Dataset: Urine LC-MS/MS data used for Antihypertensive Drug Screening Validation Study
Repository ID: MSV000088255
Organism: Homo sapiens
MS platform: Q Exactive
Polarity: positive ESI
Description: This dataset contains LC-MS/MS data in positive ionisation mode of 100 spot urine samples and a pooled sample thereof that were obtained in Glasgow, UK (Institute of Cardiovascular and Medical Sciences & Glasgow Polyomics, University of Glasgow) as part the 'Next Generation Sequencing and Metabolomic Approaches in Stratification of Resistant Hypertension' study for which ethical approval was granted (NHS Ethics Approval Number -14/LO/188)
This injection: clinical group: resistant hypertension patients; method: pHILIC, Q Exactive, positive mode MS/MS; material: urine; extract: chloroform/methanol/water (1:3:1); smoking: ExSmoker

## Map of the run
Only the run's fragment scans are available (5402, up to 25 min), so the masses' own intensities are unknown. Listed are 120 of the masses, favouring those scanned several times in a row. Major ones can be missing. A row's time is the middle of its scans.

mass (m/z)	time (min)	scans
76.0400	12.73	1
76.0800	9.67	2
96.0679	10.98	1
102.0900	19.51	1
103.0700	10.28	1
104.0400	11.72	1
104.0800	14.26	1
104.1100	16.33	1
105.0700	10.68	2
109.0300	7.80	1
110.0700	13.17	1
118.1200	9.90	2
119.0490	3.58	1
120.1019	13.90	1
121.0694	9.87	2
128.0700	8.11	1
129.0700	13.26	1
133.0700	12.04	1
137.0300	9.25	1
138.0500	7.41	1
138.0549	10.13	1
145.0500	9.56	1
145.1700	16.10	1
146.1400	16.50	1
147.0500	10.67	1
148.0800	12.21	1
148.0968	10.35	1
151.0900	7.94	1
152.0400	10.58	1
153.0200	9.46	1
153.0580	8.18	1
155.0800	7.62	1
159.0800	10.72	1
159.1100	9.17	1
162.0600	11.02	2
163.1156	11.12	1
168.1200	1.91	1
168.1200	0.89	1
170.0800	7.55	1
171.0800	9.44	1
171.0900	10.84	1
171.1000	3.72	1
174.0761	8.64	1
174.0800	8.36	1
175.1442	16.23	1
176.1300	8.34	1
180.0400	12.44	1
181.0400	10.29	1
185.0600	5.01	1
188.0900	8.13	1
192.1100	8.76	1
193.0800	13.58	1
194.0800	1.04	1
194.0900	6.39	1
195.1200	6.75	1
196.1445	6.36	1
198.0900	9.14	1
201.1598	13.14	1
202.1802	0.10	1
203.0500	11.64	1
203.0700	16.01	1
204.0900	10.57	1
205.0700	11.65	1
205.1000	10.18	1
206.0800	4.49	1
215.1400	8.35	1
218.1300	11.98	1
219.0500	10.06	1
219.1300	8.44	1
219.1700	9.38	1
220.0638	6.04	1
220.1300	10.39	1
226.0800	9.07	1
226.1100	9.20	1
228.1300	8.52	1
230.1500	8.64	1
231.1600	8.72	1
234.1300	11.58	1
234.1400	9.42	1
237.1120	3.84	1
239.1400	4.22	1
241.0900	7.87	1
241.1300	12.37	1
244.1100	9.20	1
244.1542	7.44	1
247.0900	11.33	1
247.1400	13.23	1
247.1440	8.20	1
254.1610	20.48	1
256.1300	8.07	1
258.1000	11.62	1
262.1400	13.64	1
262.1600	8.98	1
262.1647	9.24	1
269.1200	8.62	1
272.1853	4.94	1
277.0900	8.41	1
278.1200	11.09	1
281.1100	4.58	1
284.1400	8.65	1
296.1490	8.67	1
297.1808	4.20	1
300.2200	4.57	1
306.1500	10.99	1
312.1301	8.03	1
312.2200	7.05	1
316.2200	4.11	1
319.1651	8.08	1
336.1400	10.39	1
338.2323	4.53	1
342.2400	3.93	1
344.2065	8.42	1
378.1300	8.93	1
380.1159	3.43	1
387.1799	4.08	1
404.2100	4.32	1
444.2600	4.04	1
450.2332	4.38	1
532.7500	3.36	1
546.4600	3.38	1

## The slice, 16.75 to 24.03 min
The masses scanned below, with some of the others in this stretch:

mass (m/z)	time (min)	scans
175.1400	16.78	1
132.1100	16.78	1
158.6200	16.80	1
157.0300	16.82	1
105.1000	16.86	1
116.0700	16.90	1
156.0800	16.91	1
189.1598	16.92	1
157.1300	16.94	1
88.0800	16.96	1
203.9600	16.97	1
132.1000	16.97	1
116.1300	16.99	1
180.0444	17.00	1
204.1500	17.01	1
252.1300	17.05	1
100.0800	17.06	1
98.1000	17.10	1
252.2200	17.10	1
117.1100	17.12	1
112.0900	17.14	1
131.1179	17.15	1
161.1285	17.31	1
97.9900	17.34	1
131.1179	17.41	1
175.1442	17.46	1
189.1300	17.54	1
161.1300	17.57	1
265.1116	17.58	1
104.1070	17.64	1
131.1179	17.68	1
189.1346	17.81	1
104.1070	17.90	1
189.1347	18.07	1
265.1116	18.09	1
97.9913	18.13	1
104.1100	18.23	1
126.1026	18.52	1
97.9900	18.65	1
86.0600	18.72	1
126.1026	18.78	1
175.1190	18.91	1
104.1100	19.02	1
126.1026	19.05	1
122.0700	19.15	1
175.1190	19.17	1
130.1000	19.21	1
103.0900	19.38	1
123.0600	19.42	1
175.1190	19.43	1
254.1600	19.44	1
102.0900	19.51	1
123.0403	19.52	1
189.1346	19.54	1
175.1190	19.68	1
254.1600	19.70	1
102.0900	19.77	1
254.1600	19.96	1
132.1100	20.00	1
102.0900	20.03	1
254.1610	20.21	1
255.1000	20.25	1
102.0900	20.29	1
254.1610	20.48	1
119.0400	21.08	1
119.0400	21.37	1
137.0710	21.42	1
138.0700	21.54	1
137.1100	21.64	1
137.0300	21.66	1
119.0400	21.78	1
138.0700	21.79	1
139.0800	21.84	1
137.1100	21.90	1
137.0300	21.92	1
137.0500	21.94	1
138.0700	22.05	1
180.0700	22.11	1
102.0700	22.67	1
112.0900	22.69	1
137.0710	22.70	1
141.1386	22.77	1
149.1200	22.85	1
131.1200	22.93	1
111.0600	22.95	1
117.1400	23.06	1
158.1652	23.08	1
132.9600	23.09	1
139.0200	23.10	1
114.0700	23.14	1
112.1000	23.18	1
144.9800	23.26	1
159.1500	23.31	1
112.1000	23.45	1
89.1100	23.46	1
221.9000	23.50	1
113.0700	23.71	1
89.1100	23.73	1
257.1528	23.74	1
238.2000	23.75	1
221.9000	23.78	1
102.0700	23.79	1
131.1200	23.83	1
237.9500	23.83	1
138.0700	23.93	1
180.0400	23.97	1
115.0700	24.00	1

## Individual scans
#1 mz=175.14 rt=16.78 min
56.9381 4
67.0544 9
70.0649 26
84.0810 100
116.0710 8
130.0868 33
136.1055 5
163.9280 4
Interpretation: Unassigned.

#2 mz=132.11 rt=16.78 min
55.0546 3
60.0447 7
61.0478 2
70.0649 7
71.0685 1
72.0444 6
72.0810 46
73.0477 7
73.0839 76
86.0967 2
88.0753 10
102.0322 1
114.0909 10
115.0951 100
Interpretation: Not annotated.

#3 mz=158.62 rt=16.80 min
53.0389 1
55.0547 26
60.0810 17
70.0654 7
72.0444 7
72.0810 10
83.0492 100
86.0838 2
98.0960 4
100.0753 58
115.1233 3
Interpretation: Unassigned.

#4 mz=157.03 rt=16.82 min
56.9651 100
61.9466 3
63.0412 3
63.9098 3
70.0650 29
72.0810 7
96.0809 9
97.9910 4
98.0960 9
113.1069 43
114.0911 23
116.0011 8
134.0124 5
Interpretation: No confident match or formula.

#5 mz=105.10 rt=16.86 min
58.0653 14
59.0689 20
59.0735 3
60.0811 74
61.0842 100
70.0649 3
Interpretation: No confident match or formula.

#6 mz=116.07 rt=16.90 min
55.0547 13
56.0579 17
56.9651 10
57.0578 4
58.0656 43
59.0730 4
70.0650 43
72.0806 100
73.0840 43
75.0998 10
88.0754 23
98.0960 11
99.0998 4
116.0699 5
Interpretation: Fragments with one fitting formula: 88.0754 C4H10NO+, 72.0806 C4H10N+, 70.0650 C4H8N+, 58.0656 C3H8N+, 55.0547 C4H7+. Commonly read as 70.0650 (proline immonium), though other structures fit.

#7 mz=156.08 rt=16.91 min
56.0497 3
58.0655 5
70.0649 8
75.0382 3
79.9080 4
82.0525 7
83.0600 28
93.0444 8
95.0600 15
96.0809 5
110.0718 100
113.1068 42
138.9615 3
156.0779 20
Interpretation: Not annotated.

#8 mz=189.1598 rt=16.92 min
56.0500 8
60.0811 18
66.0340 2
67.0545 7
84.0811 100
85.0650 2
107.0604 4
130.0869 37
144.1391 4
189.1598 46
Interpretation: Neutral formula C9H20N2O2 ([M+H]+); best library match Nepsilon,nepsilon,nepsilon-trimethyllysine, SMILES C[N+](C)(C)CCCCC(N)C(=O)[O-]. Belongs to Organic acids and derivatives / Carboxylic acids and derivatives.
Peak formulas, by exact mass: m/z 56.0500 C3H6N+; m/z 60.0811 C3H10N+ protonated trimethylamine; m/z 67.0545 C5H7+; m/z 84.0811 C5H10N+; m/z 85.0650 C5H9O+; m/z 130.0869 C6H12NO2+ (C3H9N lost); m/z 144.1391 C8H18NO+ (CH3NO lost); m/z 189.1598 precursor

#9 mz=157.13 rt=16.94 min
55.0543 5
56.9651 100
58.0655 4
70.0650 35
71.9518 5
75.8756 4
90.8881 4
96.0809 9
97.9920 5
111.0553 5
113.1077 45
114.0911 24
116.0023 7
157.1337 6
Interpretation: No annotation.

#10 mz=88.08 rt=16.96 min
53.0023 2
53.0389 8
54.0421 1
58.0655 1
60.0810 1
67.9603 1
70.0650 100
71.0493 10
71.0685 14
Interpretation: Not annotated.

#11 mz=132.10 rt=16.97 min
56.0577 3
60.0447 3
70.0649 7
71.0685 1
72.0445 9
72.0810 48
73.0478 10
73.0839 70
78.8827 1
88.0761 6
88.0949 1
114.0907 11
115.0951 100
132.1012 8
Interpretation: Fragments with one fitting formula: 88.0761 C4H10NO+, 72.0445 C3H6NO+, 70.0649 C4H8N+.

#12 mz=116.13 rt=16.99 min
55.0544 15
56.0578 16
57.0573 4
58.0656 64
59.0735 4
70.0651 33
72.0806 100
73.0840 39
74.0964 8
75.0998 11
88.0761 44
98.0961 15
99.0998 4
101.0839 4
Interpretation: Fragments with one fitting formula: 74.0964 C4H12N+, 72.0806 C4H10N+, 58.0656 C3H8N+.

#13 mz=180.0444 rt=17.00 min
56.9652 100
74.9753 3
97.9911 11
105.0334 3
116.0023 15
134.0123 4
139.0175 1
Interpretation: Probably not a sample metabolite as such: calcium adduct ion, CaC6H10N3O+. Estimated probability 0.90.

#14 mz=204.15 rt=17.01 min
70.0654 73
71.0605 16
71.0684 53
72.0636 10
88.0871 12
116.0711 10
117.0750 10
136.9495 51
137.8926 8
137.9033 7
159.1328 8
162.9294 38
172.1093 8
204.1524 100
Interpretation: Fragments with one fitting formula: 71.0605 C3H7N2+, 70.0654 C4H8N+. Commonly read as 70.0654 (proline immonium), though other structures fit.

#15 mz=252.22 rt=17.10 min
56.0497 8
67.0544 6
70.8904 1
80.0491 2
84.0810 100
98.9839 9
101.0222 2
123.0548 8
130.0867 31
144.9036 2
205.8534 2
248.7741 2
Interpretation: No annotation.

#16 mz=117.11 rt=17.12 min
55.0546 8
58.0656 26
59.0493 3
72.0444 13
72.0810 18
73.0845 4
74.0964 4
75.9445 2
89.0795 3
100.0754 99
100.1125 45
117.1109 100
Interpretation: No confident match or formula.

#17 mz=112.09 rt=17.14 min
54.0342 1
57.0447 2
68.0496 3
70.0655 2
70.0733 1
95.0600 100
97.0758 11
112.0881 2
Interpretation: No confident match or formula.

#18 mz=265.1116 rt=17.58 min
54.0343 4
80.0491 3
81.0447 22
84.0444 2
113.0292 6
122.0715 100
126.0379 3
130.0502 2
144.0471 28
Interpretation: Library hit: Thiamine; C12H17N4OS; [M]+; Cc1ncc(C[n+]2csc(CCO)c2C)c(=N)[nH]1.
Peak formulas, by exact mass: m/z 54.0343 C3H4N+; m/z 80.0491 C5H6N+; m/z 81.0447 C4H5N2+; m/z 122.0715 C6H8N3+ from *Cc1cnc(C)[nH]c1=N; m/z 126.0379 C6H8NS+; m/z 144.0471 C6H10NOS+

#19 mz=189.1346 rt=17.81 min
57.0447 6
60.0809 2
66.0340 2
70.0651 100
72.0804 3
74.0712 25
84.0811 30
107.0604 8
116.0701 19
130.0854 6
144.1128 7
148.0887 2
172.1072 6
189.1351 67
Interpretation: C7H16N4O2, [M+H]+: Targinine or an isomer (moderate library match). CNC(=N)NCCCC(N)C(=O)O. Class: Carboxylic acids and derivatives.
Peak formulas, by exact mass: m/z 57.0447 C2H5N2+; m/z 70.0651 C4H8N+; m/z 72.0804 C4H10N+; m/z 116.0701 C5H10NO2+ (C2H7N3 lost); m/z 144.1128 C6H14N3O+ (CH3NO lost); m/z 172.1072 C7H14N3O2+ (NH3 lost); m/z 189.1351 precursor

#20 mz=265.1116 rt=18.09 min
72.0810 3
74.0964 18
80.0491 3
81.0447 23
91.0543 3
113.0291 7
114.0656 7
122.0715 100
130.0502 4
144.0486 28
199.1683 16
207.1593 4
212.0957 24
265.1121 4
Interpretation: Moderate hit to Thiamine, Cc1ncc(C[n+]2csc(CCO)c2C)c(=N)[nH]1; C12H17N4OS as [M]+. The formula is firmer than the structure.
Peak formulas, by exact mass: m/z 80.0491 C5H6N+; m/z 81.0447 C4H5N2+; m/z 122.0715 C6H8N3+; m/z 144.0486 C6H10NOS+; m/z 265.1121 precursor

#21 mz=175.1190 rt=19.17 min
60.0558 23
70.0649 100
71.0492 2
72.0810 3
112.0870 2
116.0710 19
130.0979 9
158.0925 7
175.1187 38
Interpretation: Level 2: Arginine | C6H14N4O2 | [M+H]+ | N=C(N)NCCCC(N)C(=O)O. Compound class: Organic acids and derivatives > Carboxylic acids and derivatives.
Peak formulas, by exact mass: m/z 70.0649 C4H8N+; m/z 71.0492 C4H7O+; m/z 72.0810 C4H10N+; m/z 112.0870 C5H10N3+ (CH5NO2 lost); m/z 116.0710 C5H10NO2+ from *CCCC(N)C(=O)O; m/z 130.0979 C5H12N3O+ (CH3NO lost); m/z 158.0925 C6H12N3O2+ (NH3 lost); m/z 175.1187 precursor

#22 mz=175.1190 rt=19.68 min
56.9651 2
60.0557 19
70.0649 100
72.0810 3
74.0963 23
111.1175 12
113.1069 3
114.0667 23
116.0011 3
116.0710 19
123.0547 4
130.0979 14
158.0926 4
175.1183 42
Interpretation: [M+H]+ of C6H14N4O2. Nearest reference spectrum Arginine, N=C(N)NCCCC(N)C(=O)O; the fit is partial, so an isomer is as likely. Class: Carboxylic acids and derivatives.
Peak formulas, by exact mass: m/z 70.0649 C4H8N+; m/z 72.0810 C4H10N+; m/z 116.0710 C5H10NO2+ (CH5N3 lost); m/z 130.0979 C5H12N3O+ (CH3NO lost); m/z 158.0926 C6H12N3O2+ (NH3 lost); m/z 175.1183 precursor

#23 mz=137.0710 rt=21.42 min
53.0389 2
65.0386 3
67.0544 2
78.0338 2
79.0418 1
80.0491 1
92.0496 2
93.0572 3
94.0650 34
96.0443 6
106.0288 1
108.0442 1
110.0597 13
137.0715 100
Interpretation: 1-Methylnicotinamide, C7H9N2O, [M]+, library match (level 2). SMILES NC(=O)c1ccc[n+](C)c1.
Peak formulas, by exact mass: m/z 53.0389 C4H5+ (C3H4N2O lost); m/z 65.0386 C5H5+ (C2H4N2O lost); m/z 67.0544 C5H7+ (C2H2N2O lost); m/z 78.0338 C5H4N+ (C2H5NO lost); m/z 80.0491 C5H6N+ (C2H3NO lost); m/z 92.0496 C6H6N+ (CH3NO lost); m/z 94.0650 C6H8N+ (HNCO lost); m/z 96.0443 C5H6NO+ (C2H3N lost); m/z 106.0288 C6H4NO+ (CH5N lost); m/z 108.0442 C6H6NO+ (CH3N lost); m/z 110.0597 C6H8NO+ (HCN lost); m/z 137.0715 precursor

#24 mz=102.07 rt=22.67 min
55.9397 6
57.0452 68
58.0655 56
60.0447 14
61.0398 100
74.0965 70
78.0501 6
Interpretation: No confident match or formula.

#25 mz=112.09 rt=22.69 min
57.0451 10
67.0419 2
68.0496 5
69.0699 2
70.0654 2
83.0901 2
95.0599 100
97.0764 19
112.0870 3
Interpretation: No confident match or formula.

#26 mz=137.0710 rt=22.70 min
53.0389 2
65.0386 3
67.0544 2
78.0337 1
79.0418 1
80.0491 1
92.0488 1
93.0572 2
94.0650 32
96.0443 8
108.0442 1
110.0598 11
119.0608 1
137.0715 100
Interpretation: Putatively 1-Methylnicotinamide (C7H9N2O, [M]+): C[n+]1cccc(C(N)=O)c1. Compound class: Organoheterocyclic compounds / Pyridines and derivatives.
Peak formulas, by exact mass: m/z 53.0389 C4H5+ (C3H4N2O lost); m/z 65.0386 C5H5+ (C2H4N2O lost); m/z 67.0544 C5H7+ (C2H2N2O lost); m/z 78.0337 C5H4N+ (C2H5NO lost); m/z 80.0491 C5H6N+ (C2H3NO lost); m/z 92.0488 C6H6N+ (CH3NO lost); m/z 94.0650 C6H8N+ (HNCO lost); m/z 96.0443 C5H6NO+ (C2H3N lost); m/z 108.0442 C6H6NO+ (CH3N lost); m/z 110.0598 C6H8NO+ (HCN lost); m/z 119.0608 C7H7N2+ (H2O lost); m/z 137.0715 precursor

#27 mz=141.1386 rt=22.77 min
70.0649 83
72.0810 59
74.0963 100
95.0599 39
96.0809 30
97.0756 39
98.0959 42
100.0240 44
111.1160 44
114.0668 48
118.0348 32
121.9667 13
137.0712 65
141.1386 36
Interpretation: Fragments with one fitting formula: 98.0959 C6H12N+, 97.0756 C5H9N2+, 96.0809 C6H10N+, 74.0963 C4H12N+, 72.0810 C4H10N+, 70.0649 C4H8N+. Commonly read as 70.0649 (proline immonium), though other structures fit.

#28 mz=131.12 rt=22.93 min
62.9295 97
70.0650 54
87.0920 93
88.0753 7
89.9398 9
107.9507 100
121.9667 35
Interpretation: Fragments with one fitting formula: 87.0920 C4H11N2+.

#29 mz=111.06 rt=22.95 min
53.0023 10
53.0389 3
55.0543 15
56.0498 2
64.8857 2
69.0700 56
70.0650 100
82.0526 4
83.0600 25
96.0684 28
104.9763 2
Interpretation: Unknown.

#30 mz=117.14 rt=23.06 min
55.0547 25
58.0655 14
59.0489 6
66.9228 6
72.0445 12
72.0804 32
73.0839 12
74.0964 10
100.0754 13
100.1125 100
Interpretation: Fragments with one fitting formula: 100.1125 C6H14N+, 74.0964 C4H12N+, 72.0804 C4H10N+, 58.0655 C3H8N+.

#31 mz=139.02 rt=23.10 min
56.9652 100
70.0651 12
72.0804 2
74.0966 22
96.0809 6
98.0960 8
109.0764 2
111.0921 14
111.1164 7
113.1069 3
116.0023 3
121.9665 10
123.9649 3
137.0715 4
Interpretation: Unassigned.

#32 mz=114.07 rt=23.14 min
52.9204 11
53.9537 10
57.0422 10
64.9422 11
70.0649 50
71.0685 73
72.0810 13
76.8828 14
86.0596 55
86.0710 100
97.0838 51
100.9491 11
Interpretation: Unassigned.

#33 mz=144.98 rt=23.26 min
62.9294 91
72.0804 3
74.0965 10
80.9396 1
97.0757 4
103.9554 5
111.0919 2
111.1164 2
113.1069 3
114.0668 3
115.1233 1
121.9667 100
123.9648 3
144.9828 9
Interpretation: Likely inorganic or metal-containing ion. Estimated probability 0.80.

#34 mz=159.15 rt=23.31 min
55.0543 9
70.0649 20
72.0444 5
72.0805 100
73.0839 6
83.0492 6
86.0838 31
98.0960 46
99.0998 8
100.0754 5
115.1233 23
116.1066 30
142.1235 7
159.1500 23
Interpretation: Fragments with one fitting formula: 116.1066 C6H14NO+, 115.1233 C6H15N2+, 100.0754 C5H10NO+, 98.0960 C6H12N+, 72.0805 C4H10N+, 72.0444 C3H6NO+, 70.0649 C4H8N+, 55.0543 C4H7+. Commonly read as 70.0649 (proline immonium), though other structures fit.

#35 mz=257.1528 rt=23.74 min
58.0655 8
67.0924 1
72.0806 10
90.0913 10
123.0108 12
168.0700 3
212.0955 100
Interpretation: Fragments with one fitting formula: 90.0913 C4H12NO+, 72.0806 C4H10N+, 58.0655 C3H8N+.

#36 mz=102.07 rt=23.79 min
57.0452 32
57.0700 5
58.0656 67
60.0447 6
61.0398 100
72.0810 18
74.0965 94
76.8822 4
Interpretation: No annotation.

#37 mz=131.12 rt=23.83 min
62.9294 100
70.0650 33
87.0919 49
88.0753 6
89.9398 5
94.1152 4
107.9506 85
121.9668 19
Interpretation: Fragments with one fitting formula: 87.0919 C4H11N2+.

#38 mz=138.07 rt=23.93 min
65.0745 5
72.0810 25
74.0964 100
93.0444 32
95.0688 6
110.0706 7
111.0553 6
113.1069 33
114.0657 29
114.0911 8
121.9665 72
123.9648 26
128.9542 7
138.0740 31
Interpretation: Fragments with one fitting formula: 74.0964 C4H12N+, 72.0810 C4H10N+.

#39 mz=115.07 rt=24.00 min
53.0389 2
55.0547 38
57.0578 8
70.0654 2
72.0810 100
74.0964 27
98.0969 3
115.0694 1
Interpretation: Unknown.

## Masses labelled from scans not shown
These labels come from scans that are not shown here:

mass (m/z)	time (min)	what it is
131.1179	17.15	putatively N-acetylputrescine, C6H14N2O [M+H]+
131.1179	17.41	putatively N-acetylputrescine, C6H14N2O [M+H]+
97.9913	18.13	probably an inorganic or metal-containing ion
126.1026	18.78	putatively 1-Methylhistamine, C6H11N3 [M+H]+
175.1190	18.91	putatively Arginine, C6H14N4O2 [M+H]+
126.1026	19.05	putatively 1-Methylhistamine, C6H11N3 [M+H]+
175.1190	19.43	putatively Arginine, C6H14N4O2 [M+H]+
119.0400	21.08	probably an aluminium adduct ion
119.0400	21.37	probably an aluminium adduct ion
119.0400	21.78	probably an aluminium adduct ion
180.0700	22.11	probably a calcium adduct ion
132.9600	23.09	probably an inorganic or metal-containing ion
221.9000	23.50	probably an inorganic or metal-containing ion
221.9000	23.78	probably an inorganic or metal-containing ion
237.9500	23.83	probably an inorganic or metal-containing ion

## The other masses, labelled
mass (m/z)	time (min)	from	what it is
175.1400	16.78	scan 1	unknown
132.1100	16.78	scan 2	unknown
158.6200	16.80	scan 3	unknown
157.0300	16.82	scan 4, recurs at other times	unknown (perhaps background, or a peak's tail)
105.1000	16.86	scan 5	unknown
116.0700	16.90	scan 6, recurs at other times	unknown (perhaps background, or a peak's tail)
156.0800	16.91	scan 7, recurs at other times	unknown (perhaps background, or a peak's tail)
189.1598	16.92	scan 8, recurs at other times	putatively Nepsilon,nepsilon,nepsilon-trimethyllysine, C9H20N2O2 [M+H]+ (perhaps background, or a peak's tail)
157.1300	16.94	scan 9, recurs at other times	unknown (perhaps background, or a peak's tail)
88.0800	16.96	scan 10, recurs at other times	unknown (perhaps background, or a peak's tail)
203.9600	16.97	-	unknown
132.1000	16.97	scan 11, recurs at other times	unknown (perhaps background, or a peak's tail)
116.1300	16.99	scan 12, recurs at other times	unknown (perhaps background, or a peak's tail)
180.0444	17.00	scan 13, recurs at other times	probably a calcium adduct ion (perhaps background, or a peak's tail)
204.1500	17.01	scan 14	unknown
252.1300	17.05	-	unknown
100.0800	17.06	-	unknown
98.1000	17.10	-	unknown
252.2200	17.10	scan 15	unknown
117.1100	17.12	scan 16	unknown
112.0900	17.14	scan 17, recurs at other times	unknown (perhaps background, or a peak's tail)
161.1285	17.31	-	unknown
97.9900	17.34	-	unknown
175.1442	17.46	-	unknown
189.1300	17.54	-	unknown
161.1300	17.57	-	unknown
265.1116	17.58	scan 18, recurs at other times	putatively Thiamine, C12H17N4OS [M]+ (perhaps background, or a peak's tail)
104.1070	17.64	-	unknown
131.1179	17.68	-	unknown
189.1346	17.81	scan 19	tentatively Targinine or an isomer, C7H16N4O2 [M+H]+
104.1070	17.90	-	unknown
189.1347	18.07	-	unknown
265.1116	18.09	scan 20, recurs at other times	tentatively Thiamine or an isomer, C12H17N4OS [M]+ (perhaps background, or a peak's tail)
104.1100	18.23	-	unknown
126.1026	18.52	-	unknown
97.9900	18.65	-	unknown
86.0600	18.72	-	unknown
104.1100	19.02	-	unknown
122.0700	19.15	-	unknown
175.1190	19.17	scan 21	putatively Arginine, C6H14N4O2 [M+H]+
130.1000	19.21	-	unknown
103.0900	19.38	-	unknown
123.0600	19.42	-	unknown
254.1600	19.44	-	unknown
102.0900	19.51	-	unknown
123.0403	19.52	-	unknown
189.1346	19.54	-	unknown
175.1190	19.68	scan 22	tentatively Arginine or an isomer, C6H14N4O2 [M+H]+
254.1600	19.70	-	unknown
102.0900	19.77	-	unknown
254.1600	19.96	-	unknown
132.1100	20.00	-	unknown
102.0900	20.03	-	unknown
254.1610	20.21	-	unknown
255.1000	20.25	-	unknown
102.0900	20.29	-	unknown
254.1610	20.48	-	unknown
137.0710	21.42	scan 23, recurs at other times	putatively 1-Methylnicotinamide, C7H9N2O [M]+ (perhaps background, or a peak's tail)
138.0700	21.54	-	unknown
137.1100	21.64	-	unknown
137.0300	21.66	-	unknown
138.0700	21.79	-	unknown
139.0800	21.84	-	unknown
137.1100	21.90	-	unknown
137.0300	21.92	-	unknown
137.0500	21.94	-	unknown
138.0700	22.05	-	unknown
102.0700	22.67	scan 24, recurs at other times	unknown (perhaps background, or a peak's tail)
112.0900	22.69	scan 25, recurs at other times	unknown (perhaps background, or a peak's tail)
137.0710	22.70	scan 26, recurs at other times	putatively 1-Methylnicotinamide, C7H9N2O [M]+ (perhaps background, or a peak's tail)
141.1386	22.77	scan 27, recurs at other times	unknown (perhaps background, or a peak's tail)
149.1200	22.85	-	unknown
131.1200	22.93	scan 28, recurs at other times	unknown (perhaps background, or a peak's tail)
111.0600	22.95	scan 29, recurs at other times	unknown (perhaps background, or a peak's tail)
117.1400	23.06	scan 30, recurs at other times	unknown (perhaps background, or a peak's tail)
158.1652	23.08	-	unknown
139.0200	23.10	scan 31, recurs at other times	unknown (perhaps background, or a peak's tail)
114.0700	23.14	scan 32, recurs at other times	unknown (perhaps background, or a peak's tail)
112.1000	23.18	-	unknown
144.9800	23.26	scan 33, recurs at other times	probably an inorganic or metal-containing ion (perhaps background, or a peak's tail)
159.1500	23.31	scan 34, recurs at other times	unknown (perhaps background, or a peak's tail)
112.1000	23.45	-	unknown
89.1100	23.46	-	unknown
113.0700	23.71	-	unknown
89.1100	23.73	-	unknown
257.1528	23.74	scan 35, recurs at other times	unknown (perhaps background, or a peak's tail)
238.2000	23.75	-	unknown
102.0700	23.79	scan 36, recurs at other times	unknown (perhaps background, or a peak's tail)
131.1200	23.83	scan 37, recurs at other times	unknown (perhaps background, or a peak's tail)
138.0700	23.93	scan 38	unknown
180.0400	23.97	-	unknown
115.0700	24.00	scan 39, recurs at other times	unknown (perhaps background, or a peak's tail)